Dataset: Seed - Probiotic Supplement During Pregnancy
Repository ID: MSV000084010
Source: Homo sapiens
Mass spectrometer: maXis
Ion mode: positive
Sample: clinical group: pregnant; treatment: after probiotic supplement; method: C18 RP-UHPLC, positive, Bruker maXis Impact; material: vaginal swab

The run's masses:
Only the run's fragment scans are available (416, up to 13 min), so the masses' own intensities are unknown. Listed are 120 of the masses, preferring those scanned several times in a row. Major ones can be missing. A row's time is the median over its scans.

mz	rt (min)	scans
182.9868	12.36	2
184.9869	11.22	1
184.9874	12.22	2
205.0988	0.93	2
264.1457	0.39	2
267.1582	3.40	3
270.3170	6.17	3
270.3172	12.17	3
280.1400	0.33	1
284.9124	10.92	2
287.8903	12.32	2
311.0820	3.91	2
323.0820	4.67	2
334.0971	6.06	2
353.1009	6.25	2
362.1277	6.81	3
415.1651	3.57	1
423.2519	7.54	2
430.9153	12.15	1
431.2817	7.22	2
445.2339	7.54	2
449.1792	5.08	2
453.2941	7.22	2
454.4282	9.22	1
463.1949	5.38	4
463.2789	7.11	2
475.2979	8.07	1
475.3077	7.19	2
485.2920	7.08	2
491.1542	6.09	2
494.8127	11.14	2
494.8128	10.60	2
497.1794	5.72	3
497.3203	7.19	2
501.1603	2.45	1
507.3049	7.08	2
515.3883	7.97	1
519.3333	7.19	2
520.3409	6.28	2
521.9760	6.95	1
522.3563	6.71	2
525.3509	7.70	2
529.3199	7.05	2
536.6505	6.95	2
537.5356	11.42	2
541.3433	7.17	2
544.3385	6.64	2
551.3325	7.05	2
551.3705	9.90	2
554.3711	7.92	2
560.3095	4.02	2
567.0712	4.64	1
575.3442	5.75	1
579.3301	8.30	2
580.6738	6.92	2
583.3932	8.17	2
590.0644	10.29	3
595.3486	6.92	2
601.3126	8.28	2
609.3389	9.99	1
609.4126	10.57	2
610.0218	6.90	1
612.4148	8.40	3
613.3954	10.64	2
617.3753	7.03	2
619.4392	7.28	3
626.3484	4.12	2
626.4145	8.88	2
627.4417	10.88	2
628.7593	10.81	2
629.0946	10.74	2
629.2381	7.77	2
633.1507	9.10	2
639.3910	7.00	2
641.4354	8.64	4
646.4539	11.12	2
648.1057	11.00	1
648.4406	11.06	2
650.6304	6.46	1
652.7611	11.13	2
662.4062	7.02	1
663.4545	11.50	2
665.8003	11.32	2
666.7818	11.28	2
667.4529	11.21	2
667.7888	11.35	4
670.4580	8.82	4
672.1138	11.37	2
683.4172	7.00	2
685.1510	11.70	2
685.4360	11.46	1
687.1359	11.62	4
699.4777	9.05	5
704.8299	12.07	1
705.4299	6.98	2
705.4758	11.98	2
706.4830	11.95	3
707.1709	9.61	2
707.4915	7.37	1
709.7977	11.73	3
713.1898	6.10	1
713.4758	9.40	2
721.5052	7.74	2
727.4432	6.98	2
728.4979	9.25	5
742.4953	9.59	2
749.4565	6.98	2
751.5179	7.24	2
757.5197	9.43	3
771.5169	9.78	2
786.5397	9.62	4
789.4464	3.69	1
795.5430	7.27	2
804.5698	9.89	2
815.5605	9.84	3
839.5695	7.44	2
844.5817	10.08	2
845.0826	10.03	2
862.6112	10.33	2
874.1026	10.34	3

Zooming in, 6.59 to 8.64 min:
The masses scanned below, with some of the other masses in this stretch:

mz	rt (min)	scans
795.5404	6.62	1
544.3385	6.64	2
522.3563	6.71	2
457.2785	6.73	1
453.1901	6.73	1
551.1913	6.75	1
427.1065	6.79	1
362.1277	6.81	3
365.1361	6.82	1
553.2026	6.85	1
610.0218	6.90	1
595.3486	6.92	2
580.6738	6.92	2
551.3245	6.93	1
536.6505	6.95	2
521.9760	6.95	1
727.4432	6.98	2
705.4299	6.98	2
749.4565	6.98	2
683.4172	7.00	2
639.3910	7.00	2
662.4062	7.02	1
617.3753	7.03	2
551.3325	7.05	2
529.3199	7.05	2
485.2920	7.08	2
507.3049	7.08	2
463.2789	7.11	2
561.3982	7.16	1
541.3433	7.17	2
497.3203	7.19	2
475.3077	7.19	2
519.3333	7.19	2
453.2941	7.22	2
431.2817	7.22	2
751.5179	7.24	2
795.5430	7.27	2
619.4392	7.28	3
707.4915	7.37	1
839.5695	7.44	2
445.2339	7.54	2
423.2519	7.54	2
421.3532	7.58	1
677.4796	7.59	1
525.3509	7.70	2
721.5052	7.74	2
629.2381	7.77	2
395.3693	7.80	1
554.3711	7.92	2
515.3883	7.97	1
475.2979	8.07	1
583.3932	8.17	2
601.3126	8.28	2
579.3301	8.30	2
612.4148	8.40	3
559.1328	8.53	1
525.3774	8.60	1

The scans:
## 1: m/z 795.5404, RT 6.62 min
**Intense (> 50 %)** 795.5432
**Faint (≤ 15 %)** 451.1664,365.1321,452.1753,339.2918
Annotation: Tentative composition C39H80NaO14+. Another ion of the same compound would help confirm this.

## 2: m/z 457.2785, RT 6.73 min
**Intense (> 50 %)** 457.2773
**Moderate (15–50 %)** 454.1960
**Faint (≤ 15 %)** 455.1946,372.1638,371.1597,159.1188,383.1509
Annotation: Tentative composition C22H42NaO8+. A better scan would help confirm this.

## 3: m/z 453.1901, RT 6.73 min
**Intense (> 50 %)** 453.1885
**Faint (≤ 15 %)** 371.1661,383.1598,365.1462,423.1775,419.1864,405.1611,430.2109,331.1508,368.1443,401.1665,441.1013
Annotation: Tentative composition C24H30NaO7+. A better scan would help confirm this.

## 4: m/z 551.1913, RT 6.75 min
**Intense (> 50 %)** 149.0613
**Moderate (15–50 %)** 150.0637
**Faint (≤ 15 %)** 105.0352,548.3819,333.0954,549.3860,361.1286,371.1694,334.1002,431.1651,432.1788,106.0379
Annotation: Likely formula C30H30O10 ([M+H]+, ion C30H31O10+). Estimated probability 0.82.
Annotated peaks: 105.0352 = C7H5O+ | 149.0613 = C9H9O2+ | 333.0954 = C17H17O7+ | 361.1286 = C19H21O7+ (C11H10O3 lost)
Candidates for C30H30O10 [M+H]+, with the chance of each: O=C(OCCOCCOC(=O)c1ccccc1C(=O)OCCOCCOC(=O)c1ccccc1)c1ccccc1 (in silico): 19% | not listed: 81%

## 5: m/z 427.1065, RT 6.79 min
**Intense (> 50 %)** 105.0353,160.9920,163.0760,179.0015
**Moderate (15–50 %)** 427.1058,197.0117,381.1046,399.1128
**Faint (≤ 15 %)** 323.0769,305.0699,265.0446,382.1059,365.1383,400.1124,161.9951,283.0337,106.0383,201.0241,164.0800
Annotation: Losses from the precursor: CO to 399.1128. Ranked ion formulas (unconfirmed): C22H20ClN2O5+, score 0.14. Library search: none.

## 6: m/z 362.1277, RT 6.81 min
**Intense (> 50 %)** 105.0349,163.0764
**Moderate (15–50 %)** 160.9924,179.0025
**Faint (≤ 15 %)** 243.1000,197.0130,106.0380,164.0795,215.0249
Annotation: No confident formula. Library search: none.

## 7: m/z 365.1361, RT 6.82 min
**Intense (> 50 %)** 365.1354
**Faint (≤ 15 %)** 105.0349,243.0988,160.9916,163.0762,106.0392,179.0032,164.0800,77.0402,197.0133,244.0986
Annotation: Tentatively Di(propylene glycol) dibenzoate, CC(COCC(C)OC(=O)c1ccccc1)OC(=O)c1ccccc1 (C20H22O5, [M+Na]+). Estimated probability 0.54. Likely class: Benzene and substituted derivatives.
Annotated peaks: 77.0402 = C6H5+ | 105.0349 = C7H5O+ | 163.0762 = C10H11O2+ | 243.0988 = C13H16NaO3+ (C7H6O2 lost) | 365.1354 = precursor
Candidates for C20H22O5 [M+Na]+, with the chance of each: Di(propylene glycol) dibenzoate, CC(COCC(C)OC(=O)c1ccccc1)OC(=O)c1ccccc1: 54% | 2-(2-benzoyloxypropoxy)propyl benzoate, CC(COC(=O)c1ccccc1)OCC(C)OC(=O)c1ccccc1: 16% | 2-(1-benzoyloxypropan-2-yloxy)propyl benzoate, CC(COC(=O)c1ccccc1)OC(C)COC(=O)c1ccccc1: 7% | not listed: 23%

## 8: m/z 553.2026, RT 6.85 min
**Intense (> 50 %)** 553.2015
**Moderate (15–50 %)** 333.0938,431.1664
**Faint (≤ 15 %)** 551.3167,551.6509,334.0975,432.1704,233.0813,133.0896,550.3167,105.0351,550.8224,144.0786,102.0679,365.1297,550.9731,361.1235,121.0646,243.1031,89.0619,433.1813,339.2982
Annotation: Tentative composition C28H34NaO10+. A better scan would help confirm this. Estimated probability 0.64.
Annotated peaks: 105.0351 = C7H5O+ | 361.1235 = C17H22NaO7+ (C11H12O3 lost) | 553.2015 = precursor
Candidates for C28H34O10 [M+Na]+, with the chance of each: bis[2-(2-benzoyloxyethoxy)ethyl] hexanedioate, O=C(CCCCC(=O)OCCOCCOC(=O)c1ccccc1)OCCOCCOC(=O)c1ccccc1: 22% | not listed: 78%

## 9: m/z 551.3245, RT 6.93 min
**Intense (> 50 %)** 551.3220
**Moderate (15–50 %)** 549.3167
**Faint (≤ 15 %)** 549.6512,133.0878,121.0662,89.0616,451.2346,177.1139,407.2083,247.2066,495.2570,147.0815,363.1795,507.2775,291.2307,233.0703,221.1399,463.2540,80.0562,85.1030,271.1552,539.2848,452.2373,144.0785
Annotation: Low-mass fragments fit 89.0616 C4H9O2+, 85.1030 C6H13+. Often a marker: 89.0616 (polyethylene glycol unit); isomers are possible. No confident formula. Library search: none.

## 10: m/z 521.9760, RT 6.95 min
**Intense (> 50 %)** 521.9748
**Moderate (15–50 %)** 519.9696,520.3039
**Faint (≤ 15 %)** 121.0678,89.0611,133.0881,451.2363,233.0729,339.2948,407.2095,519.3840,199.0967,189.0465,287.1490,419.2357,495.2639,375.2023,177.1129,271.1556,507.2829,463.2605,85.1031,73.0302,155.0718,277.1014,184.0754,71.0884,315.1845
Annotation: Low-mass fragments fit 89.0611 C4H9O2+, 85.1031 C6H13+, 73.0302 C3H5O2+. Often a marker: 89.0611 (polyethylene glycol unit); isomers are possible. No confident formula. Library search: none.

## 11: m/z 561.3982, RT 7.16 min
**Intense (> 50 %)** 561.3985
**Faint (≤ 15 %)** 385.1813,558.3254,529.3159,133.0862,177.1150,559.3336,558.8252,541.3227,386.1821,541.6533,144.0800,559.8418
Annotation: Tentative composition C28H58NaO9+.

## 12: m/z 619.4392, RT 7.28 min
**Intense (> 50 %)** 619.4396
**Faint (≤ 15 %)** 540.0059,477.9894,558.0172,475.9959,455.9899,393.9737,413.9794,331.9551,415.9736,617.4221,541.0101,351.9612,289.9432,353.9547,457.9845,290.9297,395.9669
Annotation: Tentative composition C31H64NaO10+. Another ion of the same compound would help confirm this.

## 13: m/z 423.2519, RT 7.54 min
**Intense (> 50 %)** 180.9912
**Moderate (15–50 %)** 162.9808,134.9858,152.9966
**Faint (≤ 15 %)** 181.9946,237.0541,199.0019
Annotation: Tentatively dibutyl 2-dibutoxyphosphorylbutanedioate, CCCCOC(=O)CC(C(=O)OCCCC)P(=O)(OCCCC)OCCCC (C20H39O7P, [M+H]+). Estimated probability 0.64. Likely class: Organic phosphonic acids and derivatives.
Annotated peaks: 134.9858 = C3H4O4P+ | 152.9966 = C3H6O5P+ | 162.9808 = C4H4O5P+ | 180.9912 = C4H6O6P+ | 237.0541 = C8H14O6P+ (C12H26O lost)
Candidates for C20H39O7P [M+H]+, with the chance of each: dibutyl 2-dibutoxyphosphorylbutanedioate, CCCCOC(=O)CC(C(=O)OCCCC)P(=O)(OCCCC)OCCCC: 64% | not listed: 36%

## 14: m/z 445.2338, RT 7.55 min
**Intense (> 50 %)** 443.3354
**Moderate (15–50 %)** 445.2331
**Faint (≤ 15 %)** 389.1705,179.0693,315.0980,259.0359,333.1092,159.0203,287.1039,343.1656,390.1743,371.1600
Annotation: Elutes with scan 13, and together they fit one molecule, C20H39O7P, as [M+H]+ there and [M+Na]+ here. So this ion is probably C20H39NaO7P+.

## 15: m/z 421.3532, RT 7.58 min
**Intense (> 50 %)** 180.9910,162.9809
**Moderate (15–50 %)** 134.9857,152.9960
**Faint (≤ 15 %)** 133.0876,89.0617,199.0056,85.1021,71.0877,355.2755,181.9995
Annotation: Tentative composition C23H49O6+. Much of the strong signal is not assigned to this ion.

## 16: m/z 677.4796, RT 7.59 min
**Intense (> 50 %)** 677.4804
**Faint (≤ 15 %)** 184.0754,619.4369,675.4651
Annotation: Tentative composition C35H70N2O8P+.
Annotated peaks: 619.4369 = C33H64O8P+ (C2H6N2 lost) | 677.4804 = precursor

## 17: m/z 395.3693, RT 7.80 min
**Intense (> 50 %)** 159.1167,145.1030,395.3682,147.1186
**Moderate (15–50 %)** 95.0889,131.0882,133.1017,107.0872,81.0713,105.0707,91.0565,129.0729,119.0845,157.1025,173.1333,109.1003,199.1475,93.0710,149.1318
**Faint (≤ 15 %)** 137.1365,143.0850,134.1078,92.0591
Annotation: Likely formula C29H50O2 ([M+H-2H2O]+, ion C29H47+). Estimated probability 0.81. Likely class: Steroids and steroid derivatives. A better scan would help confirm this.
Annotated peaks: 81.0713 = C6H9+ | 93.0710 = C7H9+ | 105.0707 = C8H9+ | 107.0872 = C8H11+ | 109.1003 = C8H13+ | 119.0845 = C9H11+ | 133.1017 = C10H13+ | 143.0850 = C11H11+ | 145.1030 = C11H13+ | 147.1186 = C11H15+ | 149.1318 = C11H17+ | 157.1025 = C12H13+ | 159.1167 = C12H15+ | 173.1333 = C13H17+ | 199.1475 = C15H19+ (C14H28 lost) | 395.3682 = precursor

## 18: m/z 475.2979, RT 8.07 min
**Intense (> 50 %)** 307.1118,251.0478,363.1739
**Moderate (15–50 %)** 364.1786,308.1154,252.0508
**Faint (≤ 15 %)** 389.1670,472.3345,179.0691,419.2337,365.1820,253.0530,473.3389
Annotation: Likely formula C28H43O4P ([M+H]+, ion C28H44O4P+). Estimated probability 0.90. Likely class: Organic phosphoric acids and derivatives.
Annotated peaks: 307.1118 = C16H20O4P+ (C12H24 lost) | 363.1739 = C20H28O4P+ (C8H16 lost) | 419.2337 = C24H36O4P+ (C4H8 lost)

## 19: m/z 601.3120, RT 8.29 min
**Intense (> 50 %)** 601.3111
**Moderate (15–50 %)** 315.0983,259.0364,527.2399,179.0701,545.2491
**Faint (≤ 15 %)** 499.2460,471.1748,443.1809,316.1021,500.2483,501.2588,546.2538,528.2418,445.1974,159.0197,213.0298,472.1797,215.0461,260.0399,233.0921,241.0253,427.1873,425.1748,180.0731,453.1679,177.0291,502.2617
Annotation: Likely formula C28H51O10P ([M+Na]+, ion C28H51NaO10P+). Estimated probability 0.85.
Annotated peaks: 443.1809 = C19H33NaO8P+ (C9H18O2 lost) | 471.1748 = C20H33NaO9P+ (C8H18O lost) | 527.2399 = C24H41NaO9P+ (C4H10O lost) | 545.2491 = C24H43NaO10P+ (C4H8 lost) | 601.3111 = precursor

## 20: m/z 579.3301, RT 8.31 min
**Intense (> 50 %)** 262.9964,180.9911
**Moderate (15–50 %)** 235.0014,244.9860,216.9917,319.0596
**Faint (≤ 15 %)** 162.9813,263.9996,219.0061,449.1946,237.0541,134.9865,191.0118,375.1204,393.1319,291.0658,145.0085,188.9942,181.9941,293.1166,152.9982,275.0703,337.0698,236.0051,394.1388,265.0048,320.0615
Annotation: Appears at about the same time as scan 19, and together they fit one molecule, C28H51O10P, as [M+Na]+ there and [M+H]+ here. So this ion is probably C28H52O10P+.
Annotated peaks: 180.9911 = C4H6O6P+ | 216.9917 = C7H6O6P+ | 244.9860 = C8H6O7P+ | 393.1319 = C16H26O9P+ (C12H26O lost) | 449.1946 = C20H34O9P+ (C8H18O lost)
Candidates for C28H51O10P [M+H]+, with the chance of each: CCCCOC(=O)CC(C(=O)OCCCC)P(=O)(OCCCC)C(CC(=O)OCCCC)C(=O)OCCCC (in silico): 13% | not listed: 87%

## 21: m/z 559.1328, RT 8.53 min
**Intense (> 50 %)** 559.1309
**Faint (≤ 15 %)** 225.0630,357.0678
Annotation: Reads as siloxane background ion. A better scan would help confirm this. Estimated probability 0.93.

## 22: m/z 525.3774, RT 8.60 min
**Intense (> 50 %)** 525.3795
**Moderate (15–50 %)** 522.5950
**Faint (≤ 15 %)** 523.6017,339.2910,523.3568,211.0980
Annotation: The ion is C28H54NaO7+. A better scan would help confirm this.

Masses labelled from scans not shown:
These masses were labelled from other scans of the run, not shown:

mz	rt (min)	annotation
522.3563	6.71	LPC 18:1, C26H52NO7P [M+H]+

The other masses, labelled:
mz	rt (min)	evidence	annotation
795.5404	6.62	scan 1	tentatively C39H80NaO14+
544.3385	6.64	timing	probably [M+Na]+ of the molecule that gives 522.3563 (LPC 18:1)
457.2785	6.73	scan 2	tentatively C22H42NaO8+
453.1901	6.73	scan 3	tentatively C24H30NaO7+
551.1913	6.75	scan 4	probably C30H30O10 [M+H]+
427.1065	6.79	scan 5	unassigned
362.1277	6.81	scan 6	unassigned
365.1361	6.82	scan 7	tentatively Di(propylene glycol) dibenzoate, C20H22O5 [M+Na]+, usually a lab contaminant
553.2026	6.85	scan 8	tentatively C28H34NaO10+
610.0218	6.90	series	likely an ethoxylated polymer, one of a series 44.026 Da apart in neutral mass
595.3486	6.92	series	likely an ethoxylated polymer, one of a series 44.026 Da apart in neutral mass
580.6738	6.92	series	likely an ethoxylated polymer, one of a series 44.026 Da apart in neutral mass
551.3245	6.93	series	likely an ethoxylated polymer, one of a series 44.026 Da apart in neutral mass
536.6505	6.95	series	likely an ethoxylated polymer, one of a series 44.026 Da apart in neutral mass
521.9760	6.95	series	likely an ethoxylated polymer, one of a series 44.026 Da apart in neutral mass
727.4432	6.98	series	likely an ethoxylated polymer, one of a series 44.026 Da apart in neutral mass
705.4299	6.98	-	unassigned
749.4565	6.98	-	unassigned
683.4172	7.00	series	likely an ethoxylated polymer, one of a series 44.026 Da apart in neutral mass
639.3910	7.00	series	likely an ethoxylated polymer, one of a series 44.026 Da apart in neutral mass
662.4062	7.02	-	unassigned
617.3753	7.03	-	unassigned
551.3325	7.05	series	likely an ethoxylated polymer, one of a series 44.026 Da apart in neutral mass
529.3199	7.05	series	likely an ethoxylated polymer, one of a series 44.026 Da apart in neutral mass
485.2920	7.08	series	likely an ethoxylated polymer, one of a series 44.026 Da apart in neutral mass
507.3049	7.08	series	likely an ethoxylated polymer, one of a series 44.026 Da apart in neutral mass
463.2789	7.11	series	likely an ethoxylated polymer, one of a series 44.026 Da apart in neutral mass
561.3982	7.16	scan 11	tentatively C28H58NaO9+, in a PEG-type series, so probably a contaminant
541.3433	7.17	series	likely an ethoxylated polymer, one of a series 44.026 Da apart in neutral mass
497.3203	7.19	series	likely an ethoxylated polymer, one of a series 44.026 Da apart in neutral mass
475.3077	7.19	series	likely an ethoxylated polymer, one of a series 44.026 Da apart in neutral mass
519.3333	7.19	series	likely an ethoxylated polymer, one of a series 44.026 Da apart in neutral mass
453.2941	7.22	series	likely an ethoxylated polymer, one of a series 44.026 Da apart in neutral mass
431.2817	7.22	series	likely an ethoxylated polymer, one of a series 44.026 Da apart in neutral mass
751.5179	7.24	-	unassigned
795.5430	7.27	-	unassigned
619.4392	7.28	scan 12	tentatively C31H64NaO10+
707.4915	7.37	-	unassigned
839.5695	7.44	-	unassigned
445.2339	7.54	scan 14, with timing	probably [M+Na]+ of the molecule that gives 423.2519 (tentatively dibutyl 2-dibutoxyphosphorylbutanedioate), usually a lab contaminant
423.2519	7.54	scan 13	tentatively dibutyl 2-dibutoxyphosphorylbutanedioate, C20H39O7P [M+H]+, usually a lab contaminant
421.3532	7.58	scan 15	tentatively C23H49O6+ (the spectrum may be mixed)
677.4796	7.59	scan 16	tentatively C35H70N2O8P+
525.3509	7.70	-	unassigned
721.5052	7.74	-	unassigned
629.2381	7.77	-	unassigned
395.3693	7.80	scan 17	probably C29H50O2 [M+H-2H2O]+
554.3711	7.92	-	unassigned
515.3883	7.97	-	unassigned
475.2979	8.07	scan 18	probably C28H43O4P [M+H]+
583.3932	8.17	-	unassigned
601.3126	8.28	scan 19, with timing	probably [M+Na]+ of the molecule that gives 579.3301 (C28H51O10P)
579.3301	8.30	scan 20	probably C28H51O10P [M+H]+
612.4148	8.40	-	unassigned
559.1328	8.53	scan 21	probably a siloxane background ion
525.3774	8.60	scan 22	probably C28H54NaO7+

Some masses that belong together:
- At 6.71 min, 2 masses probably come from one molecule, LPC 18:1 (C26H52NO7P): 522.3563 [M+H]+ and 544.3385 [M+Na]+.
- At 7.54 min, 2 masses probably come from one molecule, tentatively dibutyl 2-dibutoxyphosphorylbutanedioate (C20H39O7P), usually a lab contaminant: 423.2519 [M+H]+ and 445.2339 [M+Na]+.
- At 8.30 min, 2 masses probably come from one molecule, C28H51O10P: 579.3301 [M+H]+ and 601.3126 [M+Na]+.